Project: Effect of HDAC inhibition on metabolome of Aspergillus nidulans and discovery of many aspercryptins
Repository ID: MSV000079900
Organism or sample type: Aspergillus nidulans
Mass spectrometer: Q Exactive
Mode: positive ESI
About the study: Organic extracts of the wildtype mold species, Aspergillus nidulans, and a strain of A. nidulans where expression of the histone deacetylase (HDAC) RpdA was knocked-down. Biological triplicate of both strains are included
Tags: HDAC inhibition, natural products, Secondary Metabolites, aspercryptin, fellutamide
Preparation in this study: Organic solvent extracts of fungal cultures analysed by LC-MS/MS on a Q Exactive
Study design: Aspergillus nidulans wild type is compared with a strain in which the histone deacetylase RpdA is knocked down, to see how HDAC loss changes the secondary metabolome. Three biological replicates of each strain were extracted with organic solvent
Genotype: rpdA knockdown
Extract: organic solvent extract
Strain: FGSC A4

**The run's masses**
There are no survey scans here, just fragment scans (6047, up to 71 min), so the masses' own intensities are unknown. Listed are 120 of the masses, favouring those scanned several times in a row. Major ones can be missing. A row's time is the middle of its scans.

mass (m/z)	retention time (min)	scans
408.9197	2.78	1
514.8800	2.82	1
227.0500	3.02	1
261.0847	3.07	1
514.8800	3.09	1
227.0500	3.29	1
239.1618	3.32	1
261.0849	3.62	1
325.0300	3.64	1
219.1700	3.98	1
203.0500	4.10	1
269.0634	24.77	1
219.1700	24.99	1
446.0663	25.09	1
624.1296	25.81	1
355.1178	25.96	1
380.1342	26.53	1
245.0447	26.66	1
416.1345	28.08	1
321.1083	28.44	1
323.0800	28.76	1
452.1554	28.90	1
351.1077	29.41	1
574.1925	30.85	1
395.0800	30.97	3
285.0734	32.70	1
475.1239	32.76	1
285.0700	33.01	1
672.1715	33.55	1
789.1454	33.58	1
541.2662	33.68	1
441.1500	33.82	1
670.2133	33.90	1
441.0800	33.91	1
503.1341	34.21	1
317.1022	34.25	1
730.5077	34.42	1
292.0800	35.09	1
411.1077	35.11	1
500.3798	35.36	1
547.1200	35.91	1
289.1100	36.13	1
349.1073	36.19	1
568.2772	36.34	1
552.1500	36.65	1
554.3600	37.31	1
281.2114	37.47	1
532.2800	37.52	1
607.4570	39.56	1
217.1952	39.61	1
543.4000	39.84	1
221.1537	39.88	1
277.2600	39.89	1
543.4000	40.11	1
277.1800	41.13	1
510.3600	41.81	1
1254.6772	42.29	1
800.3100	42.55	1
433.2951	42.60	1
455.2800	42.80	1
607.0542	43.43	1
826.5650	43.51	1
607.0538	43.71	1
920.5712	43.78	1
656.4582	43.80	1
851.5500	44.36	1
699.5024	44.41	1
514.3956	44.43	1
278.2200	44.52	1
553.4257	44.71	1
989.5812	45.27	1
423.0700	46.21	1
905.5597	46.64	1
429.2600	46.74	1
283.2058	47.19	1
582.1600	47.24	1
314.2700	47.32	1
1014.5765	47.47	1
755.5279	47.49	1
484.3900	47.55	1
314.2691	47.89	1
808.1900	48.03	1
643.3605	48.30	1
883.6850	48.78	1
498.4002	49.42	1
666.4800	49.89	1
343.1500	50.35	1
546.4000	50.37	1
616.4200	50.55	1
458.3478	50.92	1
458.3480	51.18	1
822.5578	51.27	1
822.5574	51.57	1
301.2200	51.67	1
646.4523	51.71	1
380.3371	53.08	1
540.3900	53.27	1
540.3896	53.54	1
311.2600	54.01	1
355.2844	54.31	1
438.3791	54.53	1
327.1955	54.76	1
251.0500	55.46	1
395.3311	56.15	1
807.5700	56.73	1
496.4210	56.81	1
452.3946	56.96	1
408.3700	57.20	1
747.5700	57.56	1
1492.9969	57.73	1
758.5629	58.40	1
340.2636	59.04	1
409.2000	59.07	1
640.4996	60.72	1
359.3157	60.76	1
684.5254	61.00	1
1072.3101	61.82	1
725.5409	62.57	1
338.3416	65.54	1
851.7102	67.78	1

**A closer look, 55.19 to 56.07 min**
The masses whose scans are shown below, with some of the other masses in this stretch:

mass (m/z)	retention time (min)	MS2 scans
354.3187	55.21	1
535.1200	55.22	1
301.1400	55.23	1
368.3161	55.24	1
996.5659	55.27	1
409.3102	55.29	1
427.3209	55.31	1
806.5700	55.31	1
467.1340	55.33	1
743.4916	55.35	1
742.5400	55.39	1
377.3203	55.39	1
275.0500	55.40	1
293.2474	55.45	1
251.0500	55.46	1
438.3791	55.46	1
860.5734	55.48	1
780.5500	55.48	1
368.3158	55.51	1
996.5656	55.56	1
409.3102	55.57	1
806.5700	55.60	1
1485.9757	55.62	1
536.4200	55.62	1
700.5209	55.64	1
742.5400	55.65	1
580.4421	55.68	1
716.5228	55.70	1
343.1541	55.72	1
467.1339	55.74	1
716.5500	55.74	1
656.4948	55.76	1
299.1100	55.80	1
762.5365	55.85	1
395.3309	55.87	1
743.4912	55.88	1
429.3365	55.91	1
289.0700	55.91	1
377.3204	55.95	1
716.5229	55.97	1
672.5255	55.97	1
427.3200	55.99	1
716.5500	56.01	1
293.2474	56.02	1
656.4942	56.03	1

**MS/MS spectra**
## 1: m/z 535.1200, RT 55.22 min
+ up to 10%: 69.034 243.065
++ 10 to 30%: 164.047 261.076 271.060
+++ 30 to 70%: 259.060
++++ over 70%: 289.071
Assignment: Low-mass fragments fit 69.034 C4H5O+. Tentative formulas, best first: C24H27N2O8S2+ 0.29.

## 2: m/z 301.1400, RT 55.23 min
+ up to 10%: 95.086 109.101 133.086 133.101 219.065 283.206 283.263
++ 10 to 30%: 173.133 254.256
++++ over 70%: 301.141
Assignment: Low-mass fragments fit 173.133 C13H17+, 133.101 C10H13+, 133.086 C6H13O3+, 109.101 C8H13+, 95.086 C7H11+.

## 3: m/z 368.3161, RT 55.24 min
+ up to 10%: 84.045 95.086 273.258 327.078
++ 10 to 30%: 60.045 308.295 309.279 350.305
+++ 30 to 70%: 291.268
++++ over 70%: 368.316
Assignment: The ion is C22H42NO3+.

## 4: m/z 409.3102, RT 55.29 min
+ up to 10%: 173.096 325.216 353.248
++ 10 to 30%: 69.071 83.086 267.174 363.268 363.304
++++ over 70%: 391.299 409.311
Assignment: The ion is C28H41O2+. (p = 1.00).
Fragment ions: m/z 69.071 C5H9+ | m/z 83.086 C6H11+ | m/z 173.096 C12H13O+ | m/z 267.174 C19H23O+ | m/z 325.216 C22H29O2+ | m/z 353.248 C24H33O2+ | m/z 363.268 C26H35O+ | m/z 391.299 C28H39O+ | m/z 409.311 C28H41O2+ (precursor)

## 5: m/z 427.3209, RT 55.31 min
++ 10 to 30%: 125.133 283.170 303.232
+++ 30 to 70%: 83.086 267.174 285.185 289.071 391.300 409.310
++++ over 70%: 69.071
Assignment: The ion is C28H43O3+. (p = 1.00).
Fragment ions: m/z 69.071 C5H9+ | m/z 83.086 C6H11+ | m/z 125.133 C9H17+ | m/z 267.174 C19H23O+ | m/z 283.170 C19H23O2+ | m/z 285.185 C19H25O2+ | m/z 303.232 C20H31O2+ | m/z 391.300 C28H39O+ | m/z 409.310 C28H41O2+

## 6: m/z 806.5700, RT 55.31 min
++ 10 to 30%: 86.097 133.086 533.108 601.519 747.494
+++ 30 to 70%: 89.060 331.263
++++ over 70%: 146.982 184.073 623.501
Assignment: Probably PC 38:6, C46H80NO8P, as [M+H]+. (p = 0.82).
Fragment ions: m/z 86.097 C5H12N+ | m/z 184.073 C5H15NO4P+ | m/z 623.501 C34H72O7P+

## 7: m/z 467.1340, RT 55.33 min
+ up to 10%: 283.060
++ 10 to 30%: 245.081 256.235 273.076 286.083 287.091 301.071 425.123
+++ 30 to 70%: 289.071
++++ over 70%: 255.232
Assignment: The ion is C25H23O9+.

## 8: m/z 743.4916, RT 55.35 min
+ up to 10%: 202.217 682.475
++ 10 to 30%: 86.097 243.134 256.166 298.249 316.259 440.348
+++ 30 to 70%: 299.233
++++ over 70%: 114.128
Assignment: Best ion formula, uncertain: C36H67N6O10+. (p = 0.53).
Fragment ions: m/z 86.097 C5H12N+ | m/z 114.128 C7H16N+ | m/z 202.217 C12H28NO+ | m/z 243.134 C11H19N2O4+ | m/z 256.166 C12H22N3O3+ | m/z 440.348 C22H44N6O3+• | m/z 682.475 C35H64N5O8+

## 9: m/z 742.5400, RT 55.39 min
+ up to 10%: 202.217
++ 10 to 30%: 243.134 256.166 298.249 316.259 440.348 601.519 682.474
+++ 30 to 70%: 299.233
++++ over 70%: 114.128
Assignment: Low-mass fragments fit 114.128 C7H16N+.

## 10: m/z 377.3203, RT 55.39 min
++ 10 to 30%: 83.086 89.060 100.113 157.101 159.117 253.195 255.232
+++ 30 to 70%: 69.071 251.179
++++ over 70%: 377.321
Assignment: C28H41+; most likely C28H44O2 as [M+H-2H2O]+. No structure assigned. (p = 0.80).
Candidates for C28H44O2 [M+H-2H2O]+, with the chance of each: 5,6-Epoxyergosterol, CC(C)C(C)C=CC(C)C1CCC2C3=CC4OC45CC(O)CCC5(C)C3CCC21C 0.14 | CC(C)C(C)C=CC(C)C1CCC2C3=CCC4(O)CC(O)CCC4(C)C3=CCC21C (in silico) 0.04 | CC(C)C(C)C=CC(C)C1CCC2C3=CC(O)C4=CC(O)CCC4(C)C3CCC21C (in silico) 0.04 | other 0.78
Fragment ions: m/z 69.071 C5H9+ | m/z 83.086 C6H11+ | m/z 157.101 C12H13+ | m/z 159.117 C12H15+ | m/z 251.179 C19H23+ | m/z 253.195 C19H25+ | m/z 377.321 C28H41+ (precursor)

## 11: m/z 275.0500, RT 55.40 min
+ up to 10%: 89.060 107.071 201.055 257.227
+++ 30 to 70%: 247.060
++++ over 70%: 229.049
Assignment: Reads as metal adduct ion. (p = 0.54)

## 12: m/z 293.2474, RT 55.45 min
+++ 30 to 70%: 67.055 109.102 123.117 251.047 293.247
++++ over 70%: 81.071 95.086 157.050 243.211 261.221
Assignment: The ion is C19H33O2+. (p = 1.00).
Fragment ions: m/z 67.055 C5H7+ | m/z 81.071 C6H9+ | m/z 95.086 C7H11+ | m/z 109.102 C8H13+ | m/z 123.117 C9H15+ | m/z 243.211 C18H27+ | m/z 261.221 C18H29O+ | m/z 293.247 C19H33O2+ (precursor)

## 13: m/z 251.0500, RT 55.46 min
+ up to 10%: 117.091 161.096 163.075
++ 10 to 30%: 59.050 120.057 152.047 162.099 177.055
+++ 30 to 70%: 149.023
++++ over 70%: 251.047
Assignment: Low-mass fragments fit 149.023 C8H5O3+. Tentative formulas, best first: C9H16O4PS+ 0.15.

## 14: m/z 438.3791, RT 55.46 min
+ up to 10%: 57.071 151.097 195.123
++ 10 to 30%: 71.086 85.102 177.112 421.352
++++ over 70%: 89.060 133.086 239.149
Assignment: C23H52NO6+; most likely C23H48O6 as [M+NH4]+. No structure assigned. (p = 0.97).
Fragment ions: m/z 57.071 C4H9+ | m/z 71.086 C5H11+ | m/z 85.102 C6H13+ | m/z 151.097 C6H15O4+ | m/z 195.123 C8H19O5+ | m/z 239.149 C10H23O6+ | m/z 421.352 C23H49O6+

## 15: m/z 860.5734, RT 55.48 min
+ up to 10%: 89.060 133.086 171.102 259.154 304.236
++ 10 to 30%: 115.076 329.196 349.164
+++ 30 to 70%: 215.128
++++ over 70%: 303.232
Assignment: Low-mass fragments fit 133.086 C6H13O3+, 115.076 C6H11O2+, 89.060 C4H9O2+.

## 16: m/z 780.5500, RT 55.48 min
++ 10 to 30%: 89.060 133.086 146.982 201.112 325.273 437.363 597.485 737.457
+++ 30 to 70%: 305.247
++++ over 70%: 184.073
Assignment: Low-mass fragments fit 133.086 C6H13O3+, 89.060 C4H9O2+.

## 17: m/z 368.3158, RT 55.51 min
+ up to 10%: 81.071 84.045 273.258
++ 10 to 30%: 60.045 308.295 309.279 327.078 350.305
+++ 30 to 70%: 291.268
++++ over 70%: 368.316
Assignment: The ion is C22H42NO3+.

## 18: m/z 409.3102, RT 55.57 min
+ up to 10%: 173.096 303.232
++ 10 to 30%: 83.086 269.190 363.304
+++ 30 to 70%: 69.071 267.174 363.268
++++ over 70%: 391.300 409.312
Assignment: The ion is C28H41O2+. (p = 1.00).
Fragment ions: m/z 69.071 C5H9+ | m/z 83.086 C6H11+ | m/z 173.096 C12H13O+ | m/z 267.174 C19H23O+ | m/z 269.190 C19H25O+ | m/z 363.268 C26H35O+ | m/z 391.300 C28H39O+ | m/z 409.312 C28H41O2+ (precursor)

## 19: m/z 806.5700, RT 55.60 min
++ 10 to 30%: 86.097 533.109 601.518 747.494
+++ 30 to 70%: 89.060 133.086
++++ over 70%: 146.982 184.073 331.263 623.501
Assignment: Probably PC 38:6, C46H80NO8P, as [M+H]+. (p = 0.82).
Fragment ions: m/z 86.097 C5H12N+ | m/z 184.073 C5H15NO4P+ | m/z 331.263 C22H35O2+ | m/z 623.501 C34H72O7P+

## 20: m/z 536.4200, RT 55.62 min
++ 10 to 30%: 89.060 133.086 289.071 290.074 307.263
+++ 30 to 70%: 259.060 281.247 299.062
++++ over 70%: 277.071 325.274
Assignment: Low-mass fragments fit 133.086 C6H13O3+, 89.060 C4H9O2+.

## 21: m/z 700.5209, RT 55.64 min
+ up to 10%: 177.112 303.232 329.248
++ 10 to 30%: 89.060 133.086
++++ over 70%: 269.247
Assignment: C35H74NO12+; most likely C35H70O12 as [M+NH4]+. No structure assigned. (p = 0.90). Class: Fatty Acyls.
Candidates for C35H70O12 [M+NH4]+, with the chance of each: CCCCCCCCCCCCCCC(=O)OCCOCCOCCOCCOCCOCCOCCOCCOCCOCCO (in silico) 0.16 | CC(C)CCCCCCCCCCCC(=O)OCCOCCOCCOCCOCCOCCOCCOCCOCCOCCO (in silico) 0.03 | other 0.81
Fragment ions: m/z 89.060 C4H9O2+ | m/z 133.086 C6H13O3+ | m/z 177.112 C8H17O4+ | m/z 269.247 C17H33O2+ | m/z 303.232 C20H31O2+ | m/z 329.248 C22H33O2+

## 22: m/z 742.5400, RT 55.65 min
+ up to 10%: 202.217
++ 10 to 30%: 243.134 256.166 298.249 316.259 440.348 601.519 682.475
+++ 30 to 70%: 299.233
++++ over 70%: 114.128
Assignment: Low-mass fragments fit 114.128 C7H16N+.

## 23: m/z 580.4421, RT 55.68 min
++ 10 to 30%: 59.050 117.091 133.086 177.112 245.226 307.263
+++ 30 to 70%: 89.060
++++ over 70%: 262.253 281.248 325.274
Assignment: The ion is C30H62NO9+. (p = 0.94).
Fragment ions: m/z 59.050 C3H7O+ | m/z 89.060 C4H9O2+ | m/z 117.091 C6H13O2+ | m/z 133.086 C6H13O3+ | m/z 177.112 C8H17O4+ | m/z 245.226 C18H29+ | m/z 262.253 C18H32N+ | m/z 281.248 C18H33O2+ | m/z 307.263 C20H35O2+

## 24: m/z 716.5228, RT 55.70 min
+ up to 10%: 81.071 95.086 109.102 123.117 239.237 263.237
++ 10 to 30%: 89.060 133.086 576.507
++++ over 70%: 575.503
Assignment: phosphatidylethanolamine; PE 34:2; C39H74NO8P; [M+H]+.
Fragment ions: m/z 81.071 C6H9+ | m/z 95.086 C7H11+ | m/z 109.102 C8H13+ | m/z 123.117 C9H15+ | m/z 239.237 C16H31O+ | m/z 263.237 C18H31O+ | m/z 575.503 C37H67O4+

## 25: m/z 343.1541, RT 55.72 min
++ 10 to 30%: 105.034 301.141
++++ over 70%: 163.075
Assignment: Tentatively Di(propylene glycol) dibenzoate, CC(COCC(C)OC(=O)c1ccccc1)OC(=O)c1ccccc1 (C20H22O5, [M+H]+). (p = 0.54). Class: Benzene and substituted derivatives.
Candidates for C20H22O5 [M+H]+, with the chance of each: Di(propylene glycol) dibenzoate, CC(COCC(C)OC(=O)c1ccccc1)OC(=O)c1ccccc1 0.54 | 2-(2-benzoyloxypropoxy)propyl benzoate, CC(COC(=O)c1ccccc1)OCC(C)OC(=O)c1ccccc1 0.09 | 3-(3-benzoyloxypropoxy)propyl benzoate, O=C(OCCCOCCCOC(=O)c1ccccc1)c1ccccc1 0.08 | 2-(1-benzoyloxypropan-2-yloxy)propyl benzoate, CC(COC(=O)c1ccccc1)OC(C)COC(=O)c1ccccc1 0.08 | other 0.21
Fragment ions: m/z 105.034 C7H5O+ | m/z 163.075 C10H11O2+

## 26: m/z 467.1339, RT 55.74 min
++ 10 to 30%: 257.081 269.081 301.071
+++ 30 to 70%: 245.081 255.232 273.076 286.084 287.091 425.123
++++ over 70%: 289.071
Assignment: The ion is C25H23O9+. (p = 0.96).
Fragment ions: m/z 245.081 C14H13O4+ | m/z 257.081 C15H13O4+ | m/z 269.081 C16H13O4+ | m/z 273.076 C15H13O5+ | m/z 286.084 C16H14O5+• | m/z 287.091 C16H15O5+ | m/z 289.071 C15H13O6+

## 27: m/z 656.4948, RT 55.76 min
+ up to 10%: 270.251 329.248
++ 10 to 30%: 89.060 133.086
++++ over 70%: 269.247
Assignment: C33H70NO11+; most likely C33H66O11 as [M+NH4]+. No structure assigned. (p = 0.90).
Candidates for C33H66O11 [M+NH4]+, with the chance of each: CCCCCCCCCCCCCCC(=O)OCCOCCOCCOCCOCCOCCOCCOCCOCCO (in silico) 0.16 | CC(C)CCCCCCCCCCCC(=O)OCCOCCOCCOCCOCCOCCOCCOCCOCCO (in silico) 0.03 | other 0.81
Fragment ions: m/z 89.060 C4H9O2+ | m/z 133.086 C6H13O3+ | m/z 269.247 C17H33O2+ | m/z 329.248 C22H33O2+

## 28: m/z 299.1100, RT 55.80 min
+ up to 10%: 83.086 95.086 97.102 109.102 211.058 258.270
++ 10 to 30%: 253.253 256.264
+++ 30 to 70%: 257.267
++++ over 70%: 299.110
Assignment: Best ion formula, uncertain: C12H20NaO7+. This spectrum alone may not be enough to confirm it.

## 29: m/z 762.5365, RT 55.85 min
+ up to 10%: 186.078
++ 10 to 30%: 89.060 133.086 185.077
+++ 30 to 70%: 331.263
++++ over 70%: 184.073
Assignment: Low-mass fragments fit 133.086 C6H13O3+, 89.060 C4H9O2+.

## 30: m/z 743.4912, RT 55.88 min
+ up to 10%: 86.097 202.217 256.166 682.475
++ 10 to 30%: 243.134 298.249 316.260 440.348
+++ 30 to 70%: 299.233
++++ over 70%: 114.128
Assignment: Best ion formula, uncertain: C36H67N6O10+. (p = 0.53).
Fragment ions: m/z 86.097 C5H12N+ | m/z 114.128 C7H16N+ | m/z 202.217 C12H28NO+ | m/z 243.134 C11H19N2O4+ | m/z 256.166 C12H22N3O3+ | m/z 298.249 C16H32N3O2+ | m/z 316.260 C16H34N3O3+ | m/z 440.348 C22H44N6O3+•

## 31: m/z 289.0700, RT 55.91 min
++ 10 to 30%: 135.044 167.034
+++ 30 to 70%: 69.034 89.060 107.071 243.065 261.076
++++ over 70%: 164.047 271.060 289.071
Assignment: C15H13O6+; most likely C15H12O6 as [M+H]+. No structure assigned. (p = 0.94).
Fragment ions: m/z 69.034 C4H5O+ | m/z 135.044 C8H7O2+ | m/z 164.047 C9H8O3+• | m/z 167.034 C8H7O4+ | m/z 243.065 C14H11O4+ | m/z 261.076 C14H13O5+ | m/z 289.071 C15H13O6+ (precursor)

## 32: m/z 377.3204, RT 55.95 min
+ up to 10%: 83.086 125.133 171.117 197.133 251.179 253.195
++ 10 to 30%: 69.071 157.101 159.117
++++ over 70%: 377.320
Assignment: The ion is C28H41+. (p = 0.99).
Candidates for C28H44O2 [M+H-2H2O]+, with the chance of each: CC1=C(C=CC2=CCCC3(C)C2CCC3C(C)C=CC(C)C(C)C)CC(O)CC1O 0.06 | CC(C)C(C)C=CC(C)C1CCC2C3=C(CCC21C)C1(C)CCC(O)CC1(O)C=C3 (in silico) 0.05 | other 0.89
Fragment ions: m/z 69.071 C5H9+ | m/z 83.086 C6H11+ | m/z 125.133 C9H17+ | m/z 157.101 C12H13+ | m/z 159.117 C12H15+ | m/z 171.117 C13H15+ | m/z 197.133 C15H17+ | m/z 251.179 C19H23+ | m/z 253.195 C19H25+ | m/z 377.320 C28H41+ (precursor)

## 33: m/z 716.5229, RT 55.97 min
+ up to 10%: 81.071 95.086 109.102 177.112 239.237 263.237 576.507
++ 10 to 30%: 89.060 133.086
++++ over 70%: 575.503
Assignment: PE 34:2, C39H74NO8P, [M+H]+; phosphatidylethanolamine by its class-specific fragments.
Fragment ions: m/z 81.071 C6H9+ | m/z 95.086 C7H11+ | m/z 109.102 C8H13+ | m/z 239.237 C16H31O+ | m/z 263.237 C18H31O+

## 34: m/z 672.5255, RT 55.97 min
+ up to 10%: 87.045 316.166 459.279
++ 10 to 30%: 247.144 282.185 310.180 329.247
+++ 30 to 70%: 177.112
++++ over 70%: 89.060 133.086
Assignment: C34H74NO11+; most likely C34H70O11 as [M+NH4]+. No structure assigned. (p = 0.89).
Candidates for C34H70O11 [M+NH4]+, with the chance of each: CCCCCCCCCCCCCCOCCOCCOCCOCCOCCOCCOCCOCCOCCOCCO 0.28 | CCCCCCCCCCCCC(C)OCCOCCOCCOCCOCCOCCOCCOCCOCCOCCO (in silico) 0.05 | other 0.67
Fragment ions: m/z 87.045 C4H7O2+ | m/z 89.060 C4H9O2+ | m/z 133.086 C6H13O3+ | m/z 177.112 C8H17O4+ | m/z 282.185 C19H24NO+

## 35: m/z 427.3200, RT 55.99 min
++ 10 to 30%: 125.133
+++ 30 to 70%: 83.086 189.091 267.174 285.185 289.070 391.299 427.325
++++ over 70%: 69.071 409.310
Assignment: C28H43O3+; most likely C28H42O3 as [M+H]+. No structure assigned. (p = 0.78).
Candidates for C28H42O3 [M+H]+, with the chance of each: 5,8-Epidioxyergosta-6,9(11),22-trien-3-ol, CC(C)C(C)C=CC(C)C1CCC2C34C=CC5(CC(O)CCC5(C)C3=CCC12C)OO4 0.07 | CC(C)C(C)C=CC(C)C1CCC2C3C(=O)C4OC45CC(O)CCC5(C)C3=CCC12C 0.06 | other 0.87
Fragment ions: m/z 69.071 C5H9+ | m/z 83.086 C6H11+ | m/z 125.133 C9H17+ | m/z 189.091 C12H13O2+ | m/z 267.174 C19H23O+ | m/z 285.185 C19H25O2+ | m/z 409.310 C28H41O2+ | m/z 427.325 C28H43O3+ (precursor)

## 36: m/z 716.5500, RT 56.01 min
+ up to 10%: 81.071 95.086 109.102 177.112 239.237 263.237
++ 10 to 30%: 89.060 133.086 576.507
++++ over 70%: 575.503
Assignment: Best ion formula, uncertain: C36H78NO12+. Much of the strong signal is not assigned to this ion.

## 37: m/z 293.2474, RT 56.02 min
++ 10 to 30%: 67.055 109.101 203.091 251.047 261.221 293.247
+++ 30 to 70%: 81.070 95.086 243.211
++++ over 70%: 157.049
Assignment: The ion is C19H33O2+. (p = 1.00).
Fragment ions: m/z 67.055 C5H7+ | m/z 81.070 C6H9+ | m/z 95.086 C7H11+ | m/z 109.101 C8H13+ | m/z 243.211 C18H27+ | m/z 293.247 C19H33O2+ (precursor)

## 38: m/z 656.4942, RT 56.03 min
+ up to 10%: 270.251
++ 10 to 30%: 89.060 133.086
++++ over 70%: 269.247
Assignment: C33H70NO11+; most likely C33H66O11 as [M+NH4]+. No structure assigned.

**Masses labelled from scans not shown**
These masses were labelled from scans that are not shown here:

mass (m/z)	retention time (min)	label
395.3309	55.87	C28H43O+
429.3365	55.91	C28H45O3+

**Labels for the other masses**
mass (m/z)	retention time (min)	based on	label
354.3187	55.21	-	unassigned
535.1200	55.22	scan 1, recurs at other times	unassigned (perhaps background, or a peak's tail)
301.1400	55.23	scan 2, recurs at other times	unassigned (perhaps background, or a peak's tail)
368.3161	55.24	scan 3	probably C22H42NO3+
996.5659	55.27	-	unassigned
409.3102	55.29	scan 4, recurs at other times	C28H41O2+ (perhaps background, or a peak's tail)
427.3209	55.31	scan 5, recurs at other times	C28H43O3+ (perhaps background, or a peak's tail)
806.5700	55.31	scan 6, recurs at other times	likely PC 38:6, C46H80NO8P [M+H]+ (perhaps background, or a peak's tail)
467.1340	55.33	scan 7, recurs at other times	probably C25H23O9+ (perhaps background, or a peak's tail)
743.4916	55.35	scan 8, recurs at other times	tentatively C36H67N6O10+ (perhaps background, or a peak's tail)
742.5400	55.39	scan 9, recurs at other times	unassigned (perhaps background, or a peak's tail)
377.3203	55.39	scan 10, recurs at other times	probably C28H44O2 [M+H-2H2O]+ (perhaps background, or a peak's tail)
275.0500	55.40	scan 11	probably a metal adduct ion
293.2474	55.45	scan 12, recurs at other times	C19H33O2+ (perhaps background, or a peak's tail)
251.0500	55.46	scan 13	unassigned
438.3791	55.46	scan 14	probably C23H48O6 [M+NH4]+, in a PEG-type series, so probably a contaminant
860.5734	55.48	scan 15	unassigned
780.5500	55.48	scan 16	unassigned
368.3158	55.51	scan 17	probably C22H42NO3+
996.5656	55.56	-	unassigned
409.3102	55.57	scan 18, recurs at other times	C28H41O2+ (perhaps background, or a peak's tail)
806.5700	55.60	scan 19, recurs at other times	likely PC 38:6, C46H80NO8P [M+H]+ (perhaps background, or a peak's tail)
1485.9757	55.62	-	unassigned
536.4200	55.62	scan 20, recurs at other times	unassigned (perhaps background, or a peak's tail)
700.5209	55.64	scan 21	probably C35H70O12 [M+NH4]+
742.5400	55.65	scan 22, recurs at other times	unassigned (perhaps background, or a peak's tail)
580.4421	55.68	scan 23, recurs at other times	C30H62NO9+ (perhaps background, or a peak's tail)
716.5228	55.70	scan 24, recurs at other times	PE 34:2, C39H74NO8P [M+H]+ (perhaps background, or a peak's tail)
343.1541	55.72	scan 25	tentatively Di(propylene glycol) dibenzoate, C20H22O5 [M+H]+, usually a lab contaminant
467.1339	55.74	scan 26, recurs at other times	C25H23O9+ (perhaps background, or a peak's tail)
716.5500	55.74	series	probably an ethoxylated polymer, one of a series 44.026 Da apart in neutral mass
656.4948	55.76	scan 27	probably C33H66O11 [M+NH4]+
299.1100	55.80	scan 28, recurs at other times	tentatively C12H20NaO7+ (perhaps background, or a peak's tail)
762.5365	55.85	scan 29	unassigned
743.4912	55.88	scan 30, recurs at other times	tentatively C36H67N6O10+ (perhaps background, or a peak's tail)
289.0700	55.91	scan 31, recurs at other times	probably C15H12O6 [M+H]+ (perhaps background, or a peak's tail)
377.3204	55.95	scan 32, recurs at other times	C28H41+ (perhaps background, or a peak's tail)
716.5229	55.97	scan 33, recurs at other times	PE 34:2, C39H74NO8P [M+H]+ (perhaps background, or a peak's tail)
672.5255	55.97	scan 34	probably C34H70O11 [M+NH4]+, in a PEG-type series, so probably a contaminant
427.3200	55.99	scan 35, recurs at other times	probably C28H42O3 [M+H]+ (perhaps background, or a peak's tail)
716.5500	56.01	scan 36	tentatively C36H78NO12+ (the spectrum may be mixed), in a PEG-type series, so probably a contaminant
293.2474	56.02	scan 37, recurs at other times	C19H33O2+ (perhaps background, or a peak's tail)
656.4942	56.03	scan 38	probably C33H66O11 [M+NH4]+